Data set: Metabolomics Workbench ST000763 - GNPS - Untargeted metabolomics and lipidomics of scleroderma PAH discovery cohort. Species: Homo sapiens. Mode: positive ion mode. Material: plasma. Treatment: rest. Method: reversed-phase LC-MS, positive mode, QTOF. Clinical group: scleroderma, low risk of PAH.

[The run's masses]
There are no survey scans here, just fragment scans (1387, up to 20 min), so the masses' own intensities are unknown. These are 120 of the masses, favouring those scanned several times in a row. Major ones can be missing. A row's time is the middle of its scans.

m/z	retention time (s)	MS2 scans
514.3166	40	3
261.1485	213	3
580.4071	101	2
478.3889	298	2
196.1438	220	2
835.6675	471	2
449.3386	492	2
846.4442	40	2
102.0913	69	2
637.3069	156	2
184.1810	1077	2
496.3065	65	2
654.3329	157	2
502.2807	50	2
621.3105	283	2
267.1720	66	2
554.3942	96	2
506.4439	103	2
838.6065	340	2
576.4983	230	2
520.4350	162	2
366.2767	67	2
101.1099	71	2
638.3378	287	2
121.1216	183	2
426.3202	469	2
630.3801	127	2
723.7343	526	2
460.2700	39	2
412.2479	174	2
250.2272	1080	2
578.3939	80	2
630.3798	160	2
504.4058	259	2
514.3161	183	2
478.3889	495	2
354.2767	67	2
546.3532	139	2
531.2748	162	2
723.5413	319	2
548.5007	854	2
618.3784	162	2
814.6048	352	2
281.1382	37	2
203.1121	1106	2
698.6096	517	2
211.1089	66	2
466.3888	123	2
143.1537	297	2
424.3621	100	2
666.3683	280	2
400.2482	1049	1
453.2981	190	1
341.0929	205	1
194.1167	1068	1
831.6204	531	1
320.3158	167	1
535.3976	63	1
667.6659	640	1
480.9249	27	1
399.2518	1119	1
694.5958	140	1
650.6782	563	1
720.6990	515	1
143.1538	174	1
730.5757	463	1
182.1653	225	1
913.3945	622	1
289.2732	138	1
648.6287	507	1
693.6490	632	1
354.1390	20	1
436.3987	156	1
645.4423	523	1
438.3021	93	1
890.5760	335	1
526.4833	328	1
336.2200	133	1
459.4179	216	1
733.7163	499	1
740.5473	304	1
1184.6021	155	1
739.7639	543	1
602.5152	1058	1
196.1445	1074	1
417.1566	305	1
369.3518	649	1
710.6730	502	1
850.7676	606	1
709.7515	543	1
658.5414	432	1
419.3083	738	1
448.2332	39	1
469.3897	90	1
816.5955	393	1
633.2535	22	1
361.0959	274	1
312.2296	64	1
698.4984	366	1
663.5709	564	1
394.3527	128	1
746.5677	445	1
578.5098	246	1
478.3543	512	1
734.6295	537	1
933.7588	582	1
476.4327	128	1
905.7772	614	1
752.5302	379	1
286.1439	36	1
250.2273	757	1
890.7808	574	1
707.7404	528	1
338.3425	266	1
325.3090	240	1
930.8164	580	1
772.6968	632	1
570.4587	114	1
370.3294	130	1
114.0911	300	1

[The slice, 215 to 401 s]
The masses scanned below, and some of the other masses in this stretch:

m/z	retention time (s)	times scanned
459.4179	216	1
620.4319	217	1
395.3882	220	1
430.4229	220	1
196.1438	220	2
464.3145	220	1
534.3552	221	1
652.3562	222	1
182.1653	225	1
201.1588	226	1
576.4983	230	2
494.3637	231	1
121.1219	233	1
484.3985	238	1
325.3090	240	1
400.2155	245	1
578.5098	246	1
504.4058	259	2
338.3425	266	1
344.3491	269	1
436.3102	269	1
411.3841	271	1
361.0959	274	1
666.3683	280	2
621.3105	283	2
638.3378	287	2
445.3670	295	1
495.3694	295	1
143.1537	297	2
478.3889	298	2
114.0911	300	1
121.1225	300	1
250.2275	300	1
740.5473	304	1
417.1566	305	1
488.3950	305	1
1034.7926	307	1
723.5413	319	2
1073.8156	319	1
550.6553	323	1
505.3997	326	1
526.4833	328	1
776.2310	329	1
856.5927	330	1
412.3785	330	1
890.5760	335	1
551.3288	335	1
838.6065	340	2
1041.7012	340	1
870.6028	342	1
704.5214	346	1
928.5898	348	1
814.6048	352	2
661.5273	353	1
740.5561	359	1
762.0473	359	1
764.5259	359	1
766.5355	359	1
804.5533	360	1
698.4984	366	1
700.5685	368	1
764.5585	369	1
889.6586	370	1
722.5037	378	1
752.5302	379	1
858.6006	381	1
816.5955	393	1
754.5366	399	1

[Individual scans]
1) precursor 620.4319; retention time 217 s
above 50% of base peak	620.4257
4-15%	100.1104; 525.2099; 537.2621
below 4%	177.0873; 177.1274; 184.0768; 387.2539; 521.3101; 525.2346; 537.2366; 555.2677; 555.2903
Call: Tentative composition C32H63NO8P+. This scan alone may not settle the call.

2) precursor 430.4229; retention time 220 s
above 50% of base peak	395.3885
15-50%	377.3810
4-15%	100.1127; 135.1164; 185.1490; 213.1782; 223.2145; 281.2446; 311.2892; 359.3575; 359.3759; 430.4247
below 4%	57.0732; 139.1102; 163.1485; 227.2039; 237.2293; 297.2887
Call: Tentative composition C26H56NO3+. This scan alone may not settle the call.
Peak assignments:
135.1164 C10H15+
395.3885 C26H51O2+ loss of H2O + NH3
430.4247 precursor

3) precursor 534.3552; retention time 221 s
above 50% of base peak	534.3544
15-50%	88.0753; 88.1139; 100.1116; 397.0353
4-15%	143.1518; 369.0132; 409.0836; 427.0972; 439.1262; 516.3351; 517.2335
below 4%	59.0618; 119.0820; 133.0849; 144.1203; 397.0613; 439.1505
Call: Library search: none. Formula: undetermined. Low-mass fragments fit 100.1116 C6H14N+, 88.0753 C4H10NO+.

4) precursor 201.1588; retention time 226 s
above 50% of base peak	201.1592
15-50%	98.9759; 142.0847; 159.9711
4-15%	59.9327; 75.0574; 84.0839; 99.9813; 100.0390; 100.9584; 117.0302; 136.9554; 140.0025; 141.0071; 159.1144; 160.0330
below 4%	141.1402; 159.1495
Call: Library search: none. Formula: undetermined. Precursor loses C3H9N to 142.0847. Low-mass fragments fit 159.1495 C8H19N2O+, 100.0390 C4H6NO2+.

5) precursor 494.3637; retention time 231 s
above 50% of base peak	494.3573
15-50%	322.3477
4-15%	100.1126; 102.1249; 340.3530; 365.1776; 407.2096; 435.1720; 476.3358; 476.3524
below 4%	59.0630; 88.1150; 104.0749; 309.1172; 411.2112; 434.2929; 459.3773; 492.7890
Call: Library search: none. Tentative formulas, best first: C32H48NO3+ 0.60; C25H53NO6P+ 0.10. Top candidate: [M+H]+ of C32H47NO3. If C32H48NO3+: peaks explained: 476.3524 C32H46NO2+, 100.1126 C6H14N+. Precursor loses H2O to 476.3524.

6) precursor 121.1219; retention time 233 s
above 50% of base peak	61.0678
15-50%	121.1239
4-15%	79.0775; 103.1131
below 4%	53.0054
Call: Tentative composition C6H17O2+. Some main peaks are unassigned, so the spectrum may be mixed.

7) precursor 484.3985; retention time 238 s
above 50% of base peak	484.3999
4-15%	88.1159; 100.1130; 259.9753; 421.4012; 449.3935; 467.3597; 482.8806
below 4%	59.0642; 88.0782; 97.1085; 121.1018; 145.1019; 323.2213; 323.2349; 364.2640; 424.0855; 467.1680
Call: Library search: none. Formula: undetermined. Low-mass fragments fit 145.1019 C11H13+, 121.1018 C9H13+, 100.1130 C6H14N+.

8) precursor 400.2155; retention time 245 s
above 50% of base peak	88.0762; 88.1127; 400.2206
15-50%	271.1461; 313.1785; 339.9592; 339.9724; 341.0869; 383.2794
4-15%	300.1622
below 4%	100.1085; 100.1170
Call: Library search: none. Formula: undetermined. Low-mass fragments fit 88.1127 C5H14N+, 88.0762 C4H10NO+.

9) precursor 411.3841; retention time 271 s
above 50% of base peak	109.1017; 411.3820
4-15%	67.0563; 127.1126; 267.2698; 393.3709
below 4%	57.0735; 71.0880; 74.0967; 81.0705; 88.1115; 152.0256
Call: Composition C26H51O3+; not identified further.
Peak assignments:
81.0705 C6H9+
109.1017 C8H13+
127.1126 C8H15O+
267.2698 C18H35O+
393.3709 C26H49O2+ loss of H2O
411.3820 precursor

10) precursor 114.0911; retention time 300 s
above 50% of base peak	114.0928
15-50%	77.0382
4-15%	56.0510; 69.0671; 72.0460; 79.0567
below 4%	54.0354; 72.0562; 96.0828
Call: Tentative composition C6H12NO+. This spectrum alone may not be enough to confirm it.

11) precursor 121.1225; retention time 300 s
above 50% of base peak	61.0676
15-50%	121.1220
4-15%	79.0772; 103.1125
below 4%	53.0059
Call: Tentative composition C6H17O2+. Some main peaks are unassigned, so the spectrum may be mixed.

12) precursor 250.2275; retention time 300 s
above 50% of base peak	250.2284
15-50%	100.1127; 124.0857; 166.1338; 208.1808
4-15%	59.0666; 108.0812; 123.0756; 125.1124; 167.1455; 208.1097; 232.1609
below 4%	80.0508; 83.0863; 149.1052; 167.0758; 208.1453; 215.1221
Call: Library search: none. Formula: undetermined. Precursor loses C3H6 to 208.1808. Low-mass fragments fit 166.1338 C9H16N3+, 108.0812 C7H10N+, 100.1127 C6H14N+, 83.0863 C6H11+.

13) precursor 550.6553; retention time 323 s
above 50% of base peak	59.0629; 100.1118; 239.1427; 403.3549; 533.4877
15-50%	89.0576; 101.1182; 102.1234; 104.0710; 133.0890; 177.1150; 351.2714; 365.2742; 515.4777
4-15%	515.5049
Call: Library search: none. Formula: undetermined. Low-mass fragments fit 104.0710 C4H10NO2+, 100.1118 C6H14N+.

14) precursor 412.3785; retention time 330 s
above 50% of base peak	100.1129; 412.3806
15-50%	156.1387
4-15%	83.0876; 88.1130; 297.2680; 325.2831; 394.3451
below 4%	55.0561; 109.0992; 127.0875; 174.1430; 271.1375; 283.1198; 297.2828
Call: Composition C25H50NO3+; not identified further.
Peak assignments:
88.1130 C5H14N+
100.1129 C6H14N+
156.1387 C9H18NO+
412.3806 precursor

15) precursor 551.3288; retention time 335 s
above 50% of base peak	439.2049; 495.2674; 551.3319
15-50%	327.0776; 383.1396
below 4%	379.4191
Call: Composition C34H48O4P+; not identified further.
Peak assignments:
327.0776 C18H16O4P+
383.1396 C22H24O4P+
439.2049 C26H32O4P+
495.2674 C30H40O4P+ loss of C4H8
551.3319 precursor

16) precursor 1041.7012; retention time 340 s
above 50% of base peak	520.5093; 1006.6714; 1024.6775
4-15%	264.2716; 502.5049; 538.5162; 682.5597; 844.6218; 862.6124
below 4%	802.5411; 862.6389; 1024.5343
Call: Likely formula C52H97NO18 ([M+NH4]+, ion C52H101N2O18+).
Peak assignments:
682.5597 C40H76NO7+
862.6124 C42H88NO16+
1006.6714 C52H96NO17+ loss of H2O + NH3
1024.6775 C52H98NO18+ loss of NH3

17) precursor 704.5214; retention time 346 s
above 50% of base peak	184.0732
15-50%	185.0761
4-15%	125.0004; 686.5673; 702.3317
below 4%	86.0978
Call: phosphatidylcholine; PC 30:1; C38H74NO8P; [M+H]+.
Peak assignments:
125.0004 C2H6O4P+
184.0732 C5H15NO4P+

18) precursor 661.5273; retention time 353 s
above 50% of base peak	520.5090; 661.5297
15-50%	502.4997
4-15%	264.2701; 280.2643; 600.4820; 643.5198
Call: Lipid PE-Cer 34:1;O2 (C36H73N2O6P, [M+H]+); chains and positions are not fixed.
Peak assignments:
264.2701 C18H34N+
280.2643 C18H34NO+
502.4997 C34H64NO+
520.5090 C34H66NO2+
643.5198 C36H72N2O5P+ loss of H2O
661.5297 precursor

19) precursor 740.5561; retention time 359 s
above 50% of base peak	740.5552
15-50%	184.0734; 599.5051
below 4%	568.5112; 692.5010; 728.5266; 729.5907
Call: Composition C42H79NO7P+; not identified further.
Peak assignments:
184.0734 C5H15NO4P+
599.5051 C39H67O4+
740.5552 precursor

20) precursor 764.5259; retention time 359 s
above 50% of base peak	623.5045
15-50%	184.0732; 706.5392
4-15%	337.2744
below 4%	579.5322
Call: Composition C43H75NO8P+; not identified further.
Peak assignments:
184.0732 C5H15NO4P+
337.2744 C21H37O3+
623.5045 C41H67O4+

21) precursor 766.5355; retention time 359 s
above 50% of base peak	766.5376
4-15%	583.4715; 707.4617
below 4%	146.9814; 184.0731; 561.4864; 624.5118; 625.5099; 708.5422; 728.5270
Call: Composition C41H78NNaO8P+; not identified further.
Peak assignments:
146.9814 C2H5NaO4P+
707.4617 C38H69NaO8P+ loss of C3H9N
728.5270 C40H75NO8P+ loss of CH3Na
766.5376 precursor

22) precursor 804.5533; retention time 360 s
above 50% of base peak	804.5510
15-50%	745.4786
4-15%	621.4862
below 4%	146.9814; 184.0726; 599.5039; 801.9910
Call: Likely formula C44H80NO8P ([M+Na]+, ion C44H80NNaO8P+).
Peak assignments:
146.9814 C2H5NaO4P+
745.4786 C41H71NaO8P+ loss of C3H9N
804.5510 precursor

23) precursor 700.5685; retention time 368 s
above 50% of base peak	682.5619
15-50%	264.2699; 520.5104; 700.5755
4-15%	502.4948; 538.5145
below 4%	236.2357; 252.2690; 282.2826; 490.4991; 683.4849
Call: Level 3: C40H77NO8 | [M+H]+ | HexCer 18:1;O2/16:0 or isomer.
Peak assignments:
252.2690 C17H34N+
264.2699 C18H34N+
490.4991 C33H64NO+
520.5104 C34H66NO2+
682.5619 C40H76NO7+ loss of H2O
700.5755 precursor

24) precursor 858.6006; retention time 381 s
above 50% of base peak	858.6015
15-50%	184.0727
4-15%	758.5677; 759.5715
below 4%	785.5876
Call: Likely formula C50H84NO8P ([M+H]+, ion C50H85NO8P+). Class: Glycerophospholipids.
Peak assignments:
184.0727 C5H15NO4P+
759.5715 C46H80O6P+ loss of C4H5NO2
785.5876 C48H82O6P+ loss of C2H3NO2
858.6015 precursor

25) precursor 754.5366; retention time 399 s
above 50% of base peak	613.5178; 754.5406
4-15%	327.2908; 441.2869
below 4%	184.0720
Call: PE 37:4, C42H76NO8P, [M+H]+; phosphatidylethanolamine by its class-specific fragments.
Peak assignments:
327.2908 C20H39O3+
613.5178 C40H69O4+
754.5406 precursor

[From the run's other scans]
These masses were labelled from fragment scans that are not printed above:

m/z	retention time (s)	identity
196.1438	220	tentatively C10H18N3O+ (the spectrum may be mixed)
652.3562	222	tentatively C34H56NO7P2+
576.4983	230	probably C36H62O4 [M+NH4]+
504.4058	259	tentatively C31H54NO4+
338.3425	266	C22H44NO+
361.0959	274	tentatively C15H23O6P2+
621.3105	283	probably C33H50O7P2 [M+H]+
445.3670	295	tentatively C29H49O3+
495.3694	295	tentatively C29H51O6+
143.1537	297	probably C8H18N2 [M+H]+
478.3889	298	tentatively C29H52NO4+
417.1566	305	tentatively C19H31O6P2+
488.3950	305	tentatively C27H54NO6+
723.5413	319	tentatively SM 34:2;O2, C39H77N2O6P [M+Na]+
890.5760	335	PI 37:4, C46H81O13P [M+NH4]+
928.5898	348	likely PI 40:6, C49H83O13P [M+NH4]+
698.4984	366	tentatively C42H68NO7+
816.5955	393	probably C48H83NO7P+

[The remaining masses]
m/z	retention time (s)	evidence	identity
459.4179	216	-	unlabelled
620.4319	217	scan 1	tentatively C32H63NO8P+
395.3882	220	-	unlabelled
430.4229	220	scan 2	tentatively C26H56NO3+
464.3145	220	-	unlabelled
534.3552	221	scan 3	unlabelled
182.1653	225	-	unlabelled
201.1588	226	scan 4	unlabelled
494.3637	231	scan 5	unlabelled
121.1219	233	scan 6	tentatively C6H17O2+ (the spectrum may be mixed)
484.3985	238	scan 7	unlabelled
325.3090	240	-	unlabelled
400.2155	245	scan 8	unlabelled
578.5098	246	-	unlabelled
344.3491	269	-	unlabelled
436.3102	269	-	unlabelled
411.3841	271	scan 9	C26H51O3+
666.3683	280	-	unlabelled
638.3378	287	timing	probably [M+NH4]+ of the molecule that gives 621.3105 (C33H50O7P2)
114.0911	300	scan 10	tentatively C6H12NO+
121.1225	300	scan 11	tentatively C6H17O2+ (the spectrum may be mixed)
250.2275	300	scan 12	unlabelled
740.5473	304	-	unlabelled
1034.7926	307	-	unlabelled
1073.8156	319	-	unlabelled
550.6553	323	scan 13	unlabelled
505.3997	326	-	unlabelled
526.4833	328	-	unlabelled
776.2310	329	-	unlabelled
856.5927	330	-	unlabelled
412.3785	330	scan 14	C25H50NO3+
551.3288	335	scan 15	C34H48O4P+
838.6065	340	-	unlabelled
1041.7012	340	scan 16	probably C52H97NO18 [M+NH4]+
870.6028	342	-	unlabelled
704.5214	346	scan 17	PC 30:1, C38H74NO8P [M+H]+
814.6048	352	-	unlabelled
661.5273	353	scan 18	PE-Cer 34:1;O2, C36H73N2O6P [M+H]+
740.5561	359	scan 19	C42H79NO7P+
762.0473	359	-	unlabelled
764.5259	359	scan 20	C43H75NO8P+
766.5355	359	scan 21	C41H78NNaO8P+
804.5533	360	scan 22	probably C44H80NO8P [M+Na]+
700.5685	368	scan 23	tentatively HexCer 18:1;O2/16:0 or an isomer, C40H77NO8 [M+H]+
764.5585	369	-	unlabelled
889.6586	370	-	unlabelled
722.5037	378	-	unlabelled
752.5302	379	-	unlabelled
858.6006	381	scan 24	probably C50H84NO8P [M+H]+
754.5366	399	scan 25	PE 37:4, C42H76NO8P [M+H]+

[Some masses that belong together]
- At 283 s, 2 masses probably come from one molecule, C33H50O7P2: 621.3105 [M+H]+ and 638.3378 [M+NH4]+.